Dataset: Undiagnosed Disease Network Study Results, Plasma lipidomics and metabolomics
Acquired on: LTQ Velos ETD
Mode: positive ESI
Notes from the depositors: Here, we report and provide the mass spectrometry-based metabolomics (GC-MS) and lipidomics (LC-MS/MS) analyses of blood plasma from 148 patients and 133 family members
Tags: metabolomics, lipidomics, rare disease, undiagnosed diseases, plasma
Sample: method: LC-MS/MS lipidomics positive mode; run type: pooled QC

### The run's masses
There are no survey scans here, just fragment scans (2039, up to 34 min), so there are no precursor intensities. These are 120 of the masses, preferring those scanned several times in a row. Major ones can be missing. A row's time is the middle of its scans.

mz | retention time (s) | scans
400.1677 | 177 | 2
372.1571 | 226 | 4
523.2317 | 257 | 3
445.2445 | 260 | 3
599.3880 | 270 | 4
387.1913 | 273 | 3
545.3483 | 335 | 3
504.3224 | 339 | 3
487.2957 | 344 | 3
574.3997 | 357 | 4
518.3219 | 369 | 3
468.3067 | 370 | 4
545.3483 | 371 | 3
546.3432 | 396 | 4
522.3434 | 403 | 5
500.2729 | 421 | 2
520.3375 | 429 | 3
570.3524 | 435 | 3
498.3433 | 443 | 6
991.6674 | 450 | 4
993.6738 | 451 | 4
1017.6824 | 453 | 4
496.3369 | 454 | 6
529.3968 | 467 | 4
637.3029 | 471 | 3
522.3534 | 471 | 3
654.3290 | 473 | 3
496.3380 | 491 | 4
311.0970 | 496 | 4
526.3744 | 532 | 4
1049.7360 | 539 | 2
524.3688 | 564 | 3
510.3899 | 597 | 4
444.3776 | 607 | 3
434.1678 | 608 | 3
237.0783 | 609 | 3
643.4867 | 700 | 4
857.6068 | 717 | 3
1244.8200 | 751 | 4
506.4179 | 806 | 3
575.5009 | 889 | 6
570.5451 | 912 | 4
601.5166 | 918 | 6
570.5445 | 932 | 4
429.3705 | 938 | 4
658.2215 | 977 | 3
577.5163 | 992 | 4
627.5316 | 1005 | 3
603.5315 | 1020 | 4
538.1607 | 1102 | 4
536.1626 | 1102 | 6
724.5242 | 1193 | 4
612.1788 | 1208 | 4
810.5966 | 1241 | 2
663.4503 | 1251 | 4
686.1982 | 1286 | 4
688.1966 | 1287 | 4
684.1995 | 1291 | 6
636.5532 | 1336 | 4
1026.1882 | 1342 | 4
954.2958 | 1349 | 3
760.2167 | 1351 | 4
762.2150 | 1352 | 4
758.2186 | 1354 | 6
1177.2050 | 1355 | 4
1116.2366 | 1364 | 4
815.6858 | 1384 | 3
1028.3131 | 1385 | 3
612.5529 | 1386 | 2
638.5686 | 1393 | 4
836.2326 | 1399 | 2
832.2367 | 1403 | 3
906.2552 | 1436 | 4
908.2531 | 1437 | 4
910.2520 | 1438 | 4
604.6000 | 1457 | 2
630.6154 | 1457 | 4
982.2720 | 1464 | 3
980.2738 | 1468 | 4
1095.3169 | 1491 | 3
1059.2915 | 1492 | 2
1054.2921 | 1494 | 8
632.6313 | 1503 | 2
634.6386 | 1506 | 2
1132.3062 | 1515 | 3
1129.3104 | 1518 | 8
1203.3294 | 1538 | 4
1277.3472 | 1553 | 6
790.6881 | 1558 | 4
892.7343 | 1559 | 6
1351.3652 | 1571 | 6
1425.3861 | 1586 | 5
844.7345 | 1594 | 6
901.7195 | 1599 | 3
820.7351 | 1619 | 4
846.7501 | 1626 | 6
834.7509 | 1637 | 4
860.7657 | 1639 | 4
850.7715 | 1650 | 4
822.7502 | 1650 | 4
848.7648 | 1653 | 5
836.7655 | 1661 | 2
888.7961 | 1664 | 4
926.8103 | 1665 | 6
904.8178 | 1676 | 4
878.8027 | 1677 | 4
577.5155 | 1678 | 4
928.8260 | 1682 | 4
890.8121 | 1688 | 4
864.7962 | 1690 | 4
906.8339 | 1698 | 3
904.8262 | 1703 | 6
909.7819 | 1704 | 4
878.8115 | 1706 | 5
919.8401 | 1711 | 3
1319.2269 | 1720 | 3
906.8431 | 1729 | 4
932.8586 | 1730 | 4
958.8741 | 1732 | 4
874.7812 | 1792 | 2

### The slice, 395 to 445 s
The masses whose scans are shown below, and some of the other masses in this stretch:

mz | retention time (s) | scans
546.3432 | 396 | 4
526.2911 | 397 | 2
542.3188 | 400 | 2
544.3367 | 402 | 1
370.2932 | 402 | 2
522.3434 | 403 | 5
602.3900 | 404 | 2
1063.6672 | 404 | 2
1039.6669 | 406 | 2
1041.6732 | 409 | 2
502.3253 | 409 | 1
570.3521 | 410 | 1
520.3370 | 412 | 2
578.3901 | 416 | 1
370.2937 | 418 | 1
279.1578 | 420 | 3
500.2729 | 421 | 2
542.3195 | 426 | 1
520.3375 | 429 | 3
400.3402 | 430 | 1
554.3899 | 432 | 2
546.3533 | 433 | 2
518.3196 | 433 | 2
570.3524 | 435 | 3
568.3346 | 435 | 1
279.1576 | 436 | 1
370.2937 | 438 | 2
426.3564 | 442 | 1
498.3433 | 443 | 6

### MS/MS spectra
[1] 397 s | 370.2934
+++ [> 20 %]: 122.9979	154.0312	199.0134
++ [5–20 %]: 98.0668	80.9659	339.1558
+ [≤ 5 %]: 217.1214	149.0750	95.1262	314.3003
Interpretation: Best ion formula, uncertain: C21H40NO4+. A better scan would help confirm this. Some main peaks are unassigned, so the spectrum may be mixed.

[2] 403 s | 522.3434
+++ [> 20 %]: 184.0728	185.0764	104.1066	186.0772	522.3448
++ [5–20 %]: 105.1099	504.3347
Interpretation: Likely the lipid LPC 18:2 (C26H50NO7P, [M+H]+). The selected precursor is its M+2 isotope peak. Estimated probability 0.71.

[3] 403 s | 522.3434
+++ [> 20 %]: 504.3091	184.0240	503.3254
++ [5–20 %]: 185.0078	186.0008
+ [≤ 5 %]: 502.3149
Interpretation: A weak lead: LPC 18:2, C26H50NO7P, [M+H]+. The selected precursor is its M+2 isotope peak. Estimated probability 0.69.

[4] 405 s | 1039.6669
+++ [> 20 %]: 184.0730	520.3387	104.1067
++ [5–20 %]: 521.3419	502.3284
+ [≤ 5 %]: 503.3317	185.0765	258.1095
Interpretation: Best ion formula, uncertain: C52H101N2O14P2+. Estimated probability 0.84.
Peak assignments: 184.0730 = C5H15NO4P+; 104.1067 = C5H14NO+

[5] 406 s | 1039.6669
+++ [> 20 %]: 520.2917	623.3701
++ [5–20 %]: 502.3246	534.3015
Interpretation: Best ion formula, uncertain: C52H101N2O14P2+. A better scan would help confirm this. Some main peaks are unassigned, so the spectrum may be mixed.

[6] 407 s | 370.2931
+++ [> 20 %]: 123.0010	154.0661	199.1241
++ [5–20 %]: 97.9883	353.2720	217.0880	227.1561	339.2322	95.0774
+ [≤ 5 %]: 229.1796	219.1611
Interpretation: The ion is C21H40NO4+. A better scan would help confirm this.

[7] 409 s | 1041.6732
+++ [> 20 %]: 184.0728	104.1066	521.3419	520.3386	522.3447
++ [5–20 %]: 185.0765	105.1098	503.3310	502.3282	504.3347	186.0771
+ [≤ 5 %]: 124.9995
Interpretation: Best ion formula, uncertain: C52H101N2O14P2+. The selected precursor is its M+2 isotope peak. Estimated probability 0.79.

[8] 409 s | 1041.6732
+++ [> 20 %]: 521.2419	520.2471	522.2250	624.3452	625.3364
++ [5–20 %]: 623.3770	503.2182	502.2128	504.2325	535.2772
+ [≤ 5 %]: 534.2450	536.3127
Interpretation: Best ion formula, uncertain: C52H101N2O14P2+. The selected precursor is its M+2 isotope peak.

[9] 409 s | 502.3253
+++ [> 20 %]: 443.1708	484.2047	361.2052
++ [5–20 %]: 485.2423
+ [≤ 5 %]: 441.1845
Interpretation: Best ion formula, uncertain: C26H49NO6P+. A better scan would help confirm this.

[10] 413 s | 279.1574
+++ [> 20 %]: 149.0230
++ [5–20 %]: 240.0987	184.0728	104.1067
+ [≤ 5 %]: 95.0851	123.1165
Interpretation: [M+H]+ of C16H22O4; a weak lead is Dibutyl phthalate, CCCCOC(=O)c1ccccc1C(=O)OCCCC or something close to it. Estimated probability 0.50.
Peak assignments: 149.0230 = C8H5O3+ (C8H18O lost); 95.0851 = C7H11+ (C9H12O4 lost)

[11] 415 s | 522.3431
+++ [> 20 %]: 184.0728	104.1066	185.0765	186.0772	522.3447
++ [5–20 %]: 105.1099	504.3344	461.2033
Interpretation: Likely the lipid LPC 18:2 (C26H50NO7P, [M+H]+). The selected precursor is its M+2 isotope peak. Estimated probability 0.71.

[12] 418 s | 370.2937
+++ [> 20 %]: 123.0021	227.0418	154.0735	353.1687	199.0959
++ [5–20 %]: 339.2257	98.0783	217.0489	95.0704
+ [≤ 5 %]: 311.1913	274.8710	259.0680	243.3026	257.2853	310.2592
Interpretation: Best ion formula, uncertain: C21H40NO4+. A better scan would help confirm this. Some main peaks are unassigned, so the spectrum may be mixed.

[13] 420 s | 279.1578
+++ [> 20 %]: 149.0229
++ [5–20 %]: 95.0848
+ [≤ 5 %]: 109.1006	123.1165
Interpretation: [M+H]+ of C16H22O4; a weak lead is Dibutyl phthalate, CCCCOC(=O)c1ccccc1C(=O)OCCCC or something close to it. Estimated probability 0.52.
Peak assignments: 149.0229 = C8H5O3+ (C8H18O lost); 123.1165 = C9H15+ (C7H8O4 lost); 109.1006 = C8H13+ (C8H10O4 lost); 95.0848 = C7H11+ (C9H12O4 lost)

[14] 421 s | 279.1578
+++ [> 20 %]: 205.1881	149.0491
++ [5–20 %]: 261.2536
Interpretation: The ion is C16H23O4+. A better scan would help confirm this. Some main peaks are unassigned, so the spectrum may be mixed.

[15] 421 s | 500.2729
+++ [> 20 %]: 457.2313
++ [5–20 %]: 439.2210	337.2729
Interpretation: A weak lead: LPE 18:2, C23H44NO7P, [M+Na]+. Estimated probability 0.53.
Peak assignments: 457.2313 = C21H39NaO7P+ (C2H5N lost); 439.2210 = C21H37NaO6P+ (C2H7NO lost); 337.2729 = C21H37O3+ (C2H7NNaO4P lost)

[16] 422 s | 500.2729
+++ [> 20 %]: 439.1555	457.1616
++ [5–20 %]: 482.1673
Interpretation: The ion is C23H44NNaO7P+. A better scan would help confirm this. Some main peaks are unassigned, so the spectrum may be mixed.

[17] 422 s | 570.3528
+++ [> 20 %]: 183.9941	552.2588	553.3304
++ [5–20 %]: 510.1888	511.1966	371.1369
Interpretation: Best ion formula, uncertain: C30H53NO7P+. A better scan would help confirm this.

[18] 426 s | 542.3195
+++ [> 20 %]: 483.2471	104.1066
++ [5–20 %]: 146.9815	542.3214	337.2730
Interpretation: C26H50NNaO7P+; most likely C26H50NO7P as [M+Na]+. No structure assigned. Estimated probability 0.99.
Peak assignments: 542.3214 = precursor; 483.2471 = C23H41NaO7P+ (C3H9N lost); 337.2730 = C21H37O3+; 146.9815 = C2H5NaO4P+; 104.1066 = C5H14NO+

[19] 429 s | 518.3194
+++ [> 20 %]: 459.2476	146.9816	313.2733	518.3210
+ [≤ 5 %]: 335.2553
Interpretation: A weak lead: LPC 16:0, C24H50NO7P, [M+Na]+. Estimated probability 0.64.
Peak assignments: 518.3210 = precursor; 459.2476 = C21H41NaO7P+ (C3H9N lost); 313.2733 = C19H37O3+; 146.9816 = C2H5NaO4P+

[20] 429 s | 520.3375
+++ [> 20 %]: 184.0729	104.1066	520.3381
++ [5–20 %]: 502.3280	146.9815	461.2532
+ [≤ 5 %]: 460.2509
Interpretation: Elutes with scan 18, and together they fit one molecule, C26H50NO7P, as [M+Na]+ there and [M+H]+ here. That would make the ion C26H51NO7P+.
Peak assignments: 520.3381 = precursor; 502.3280 = C26H49NO6P+ (H2O lost); 184.0729 = C5H15NO4P+; 104.1066 = C5H14NO+

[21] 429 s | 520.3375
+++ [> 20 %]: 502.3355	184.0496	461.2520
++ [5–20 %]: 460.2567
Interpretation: Appears at about the same time as scan 18, and the two masses fit one molecule, C26H50NO7P, as [M+Na]+ there and [M+H]+ here. The ion is then C26H51NO7P+.

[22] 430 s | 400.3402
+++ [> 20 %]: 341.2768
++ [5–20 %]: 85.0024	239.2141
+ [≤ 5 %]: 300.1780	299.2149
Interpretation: The ion is C23H46NO4+. Some main peaks are unassigned, so the spectrum may be mixed.

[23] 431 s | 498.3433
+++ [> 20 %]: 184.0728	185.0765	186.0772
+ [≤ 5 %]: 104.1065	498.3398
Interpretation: Best ion formula, uncertain: C24H51NO7P+. The selected precursor is its M+2 isotope peak. Estimated probability 0.79.

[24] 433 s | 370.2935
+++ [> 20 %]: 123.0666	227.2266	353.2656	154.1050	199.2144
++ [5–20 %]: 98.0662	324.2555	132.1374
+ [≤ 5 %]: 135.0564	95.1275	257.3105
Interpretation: Best ion formula, uncertain: C21H40NO4+. A better scan would help confirm this.

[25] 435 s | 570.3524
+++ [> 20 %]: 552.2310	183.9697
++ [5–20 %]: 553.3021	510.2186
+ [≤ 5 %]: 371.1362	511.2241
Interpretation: The ion is C30H53NO7P+. A better scan would help confirm this. Some main peaks are unassigned, so the spectrum may be mixed.

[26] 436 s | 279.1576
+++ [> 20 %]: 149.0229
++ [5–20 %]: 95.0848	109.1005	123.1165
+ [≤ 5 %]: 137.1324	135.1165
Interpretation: [M+H]+ of C16H22O4; a weak lead is Dibutyl phthalate, CCCCOC(=O)c1ccccc1C(=O)OCCCC or something close to it. Estimated probability 0.51. Likely class: Benzene and substituted derivatives.
Peak assignments: 149.0229 = C8H5O3+ (C8H18O lost); 137.1324 = C10H17+ (C6H6O4 lost); 123.1165 = C9H15+ (C7H8O4 lost); 109.1005 = C8H13+ (C8H10O4 lost); 95.0848 = C7H11+ (C9H12O4 lost)

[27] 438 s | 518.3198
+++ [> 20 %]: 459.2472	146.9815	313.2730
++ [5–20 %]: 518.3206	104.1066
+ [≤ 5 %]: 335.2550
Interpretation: A weak lead: LPC 16:0, C24H50NO7P, [M+Na]+. Estimated probability 0.64.
Peak assignments: 518.3206 = precursor; 459.2472 = C21H41NaO7P+ (C3H9N lost); 313.2730 = C19H37O3+; 146.9815 = C2H5NaO4P+; 104.1066 = C5H14NO+

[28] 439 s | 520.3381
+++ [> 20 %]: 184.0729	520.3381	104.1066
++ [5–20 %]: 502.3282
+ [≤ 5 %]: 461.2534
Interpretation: This mass peaks at the same time as that of scan 18, and the two masses fit one molecule, C26H50NO7P, as [M+Na]+ there and [M+H]+ here. So this ion is probably C26H51NO7P+.
Peak assignments: 520.3381 = precursor; 502.3282 = C26H49NO6P+ (H2O lost); 184.0729 = C5H15NO4P+; 104.1066 = C5H14NO+

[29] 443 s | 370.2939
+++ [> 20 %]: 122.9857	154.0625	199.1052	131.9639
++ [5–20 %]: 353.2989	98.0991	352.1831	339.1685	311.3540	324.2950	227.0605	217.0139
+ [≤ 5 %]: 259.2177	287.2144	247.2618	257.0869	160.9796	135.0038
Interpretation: Best ion formula, uncertain: C21H40NO4+. A better scan would help confirm this. Some main peaks are unassigned, so the spectrum may be mixed.

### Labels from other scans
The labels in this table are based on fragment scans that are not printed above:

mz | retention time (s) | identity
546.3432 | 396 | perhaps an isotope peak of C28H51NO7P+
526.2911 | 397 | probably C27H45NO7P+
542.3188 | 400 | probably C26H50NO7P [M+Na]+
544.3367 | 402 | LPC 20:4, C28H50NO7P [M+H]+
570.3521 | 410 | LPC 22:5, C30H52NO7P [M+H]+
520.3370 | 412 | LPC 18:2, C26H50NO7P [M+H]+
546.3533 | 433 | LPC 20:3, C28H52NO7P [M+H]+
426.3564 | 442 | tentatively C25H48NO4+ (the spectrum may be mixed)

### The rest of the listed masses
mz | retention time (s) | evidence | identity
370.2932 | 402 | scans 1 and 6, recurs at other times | tentatively C21H40NO4+ (the spectrum may be mixed) (perhaps background, or a peak's tail)
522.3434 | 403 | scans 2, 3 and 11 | perhaps an isotope peak of C26H51NO7P+
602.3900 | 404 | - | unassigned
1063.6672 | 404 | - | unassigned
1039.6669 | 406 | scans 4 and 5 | tentatively C52H101N2O14P2+
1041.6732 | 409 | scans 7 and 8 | perhaps an isotope peak of C52H101N2O14P2+
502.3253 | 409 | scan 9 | tentatively C26H49NO6P+
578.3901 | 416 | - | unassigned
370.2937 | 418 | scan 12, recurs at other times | tentatively C21H40NO4+ (the spectrum may be mixed) (perhaps background, or a peak's tail)
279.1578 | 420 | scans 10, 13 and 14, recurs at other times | tentatively Dibutyl phthalate or an isomer, C16H22O4 [M+H]+, usually a lab contaminant (perhaps background, or a peak's tail)
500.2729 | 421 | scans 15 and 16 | tentatively LPE 18:2, C23H44NO7P [M+Na]+
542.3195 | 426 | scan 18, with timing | probably [M+Na]+ of the molecule that gives 520.3375 (C26H50NO7P)
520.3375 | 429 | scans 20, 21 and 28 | probably C26H50NO7P [M+H]+
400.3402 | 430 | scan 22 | probably C23H46NO4+ (the spectrum may be mixed)
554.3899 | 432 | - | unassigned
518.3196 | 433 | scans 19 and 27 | tentatively LPC 16:0, C24H50NO7P [M+Na]+
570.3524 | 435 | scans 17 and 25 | tentatively C30H53NO7P+
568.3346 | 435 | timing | probably [M+Na]+ of the molecule that gives 546.3533 (LPC 20:3)
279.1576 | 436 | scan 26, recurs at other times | tentatively Dibutyl phthalate or an isomer, C16H22O4 [M+H]+, usually a lab contaminant (perhaps background, or a peak's tail)
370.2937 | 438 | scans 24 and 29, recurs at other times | tentatively C21H40NO4+ (perhaps background, or a peak's tail)
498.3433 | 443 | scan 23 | perhaps an isotope peak of C24H51NO7P+

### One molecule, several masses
- At 429 s, 2 masses probably come from one molecule, C26H50NO7P: 520.3375 [M+H]+ and 542.3195 [M+Na]+.
- At 433 s, 2 masses probably come from one molecule, LPC 20:3 (C28H52NO7P): 546.3533 [M+H]+ and 568.3346 [M+Na]+.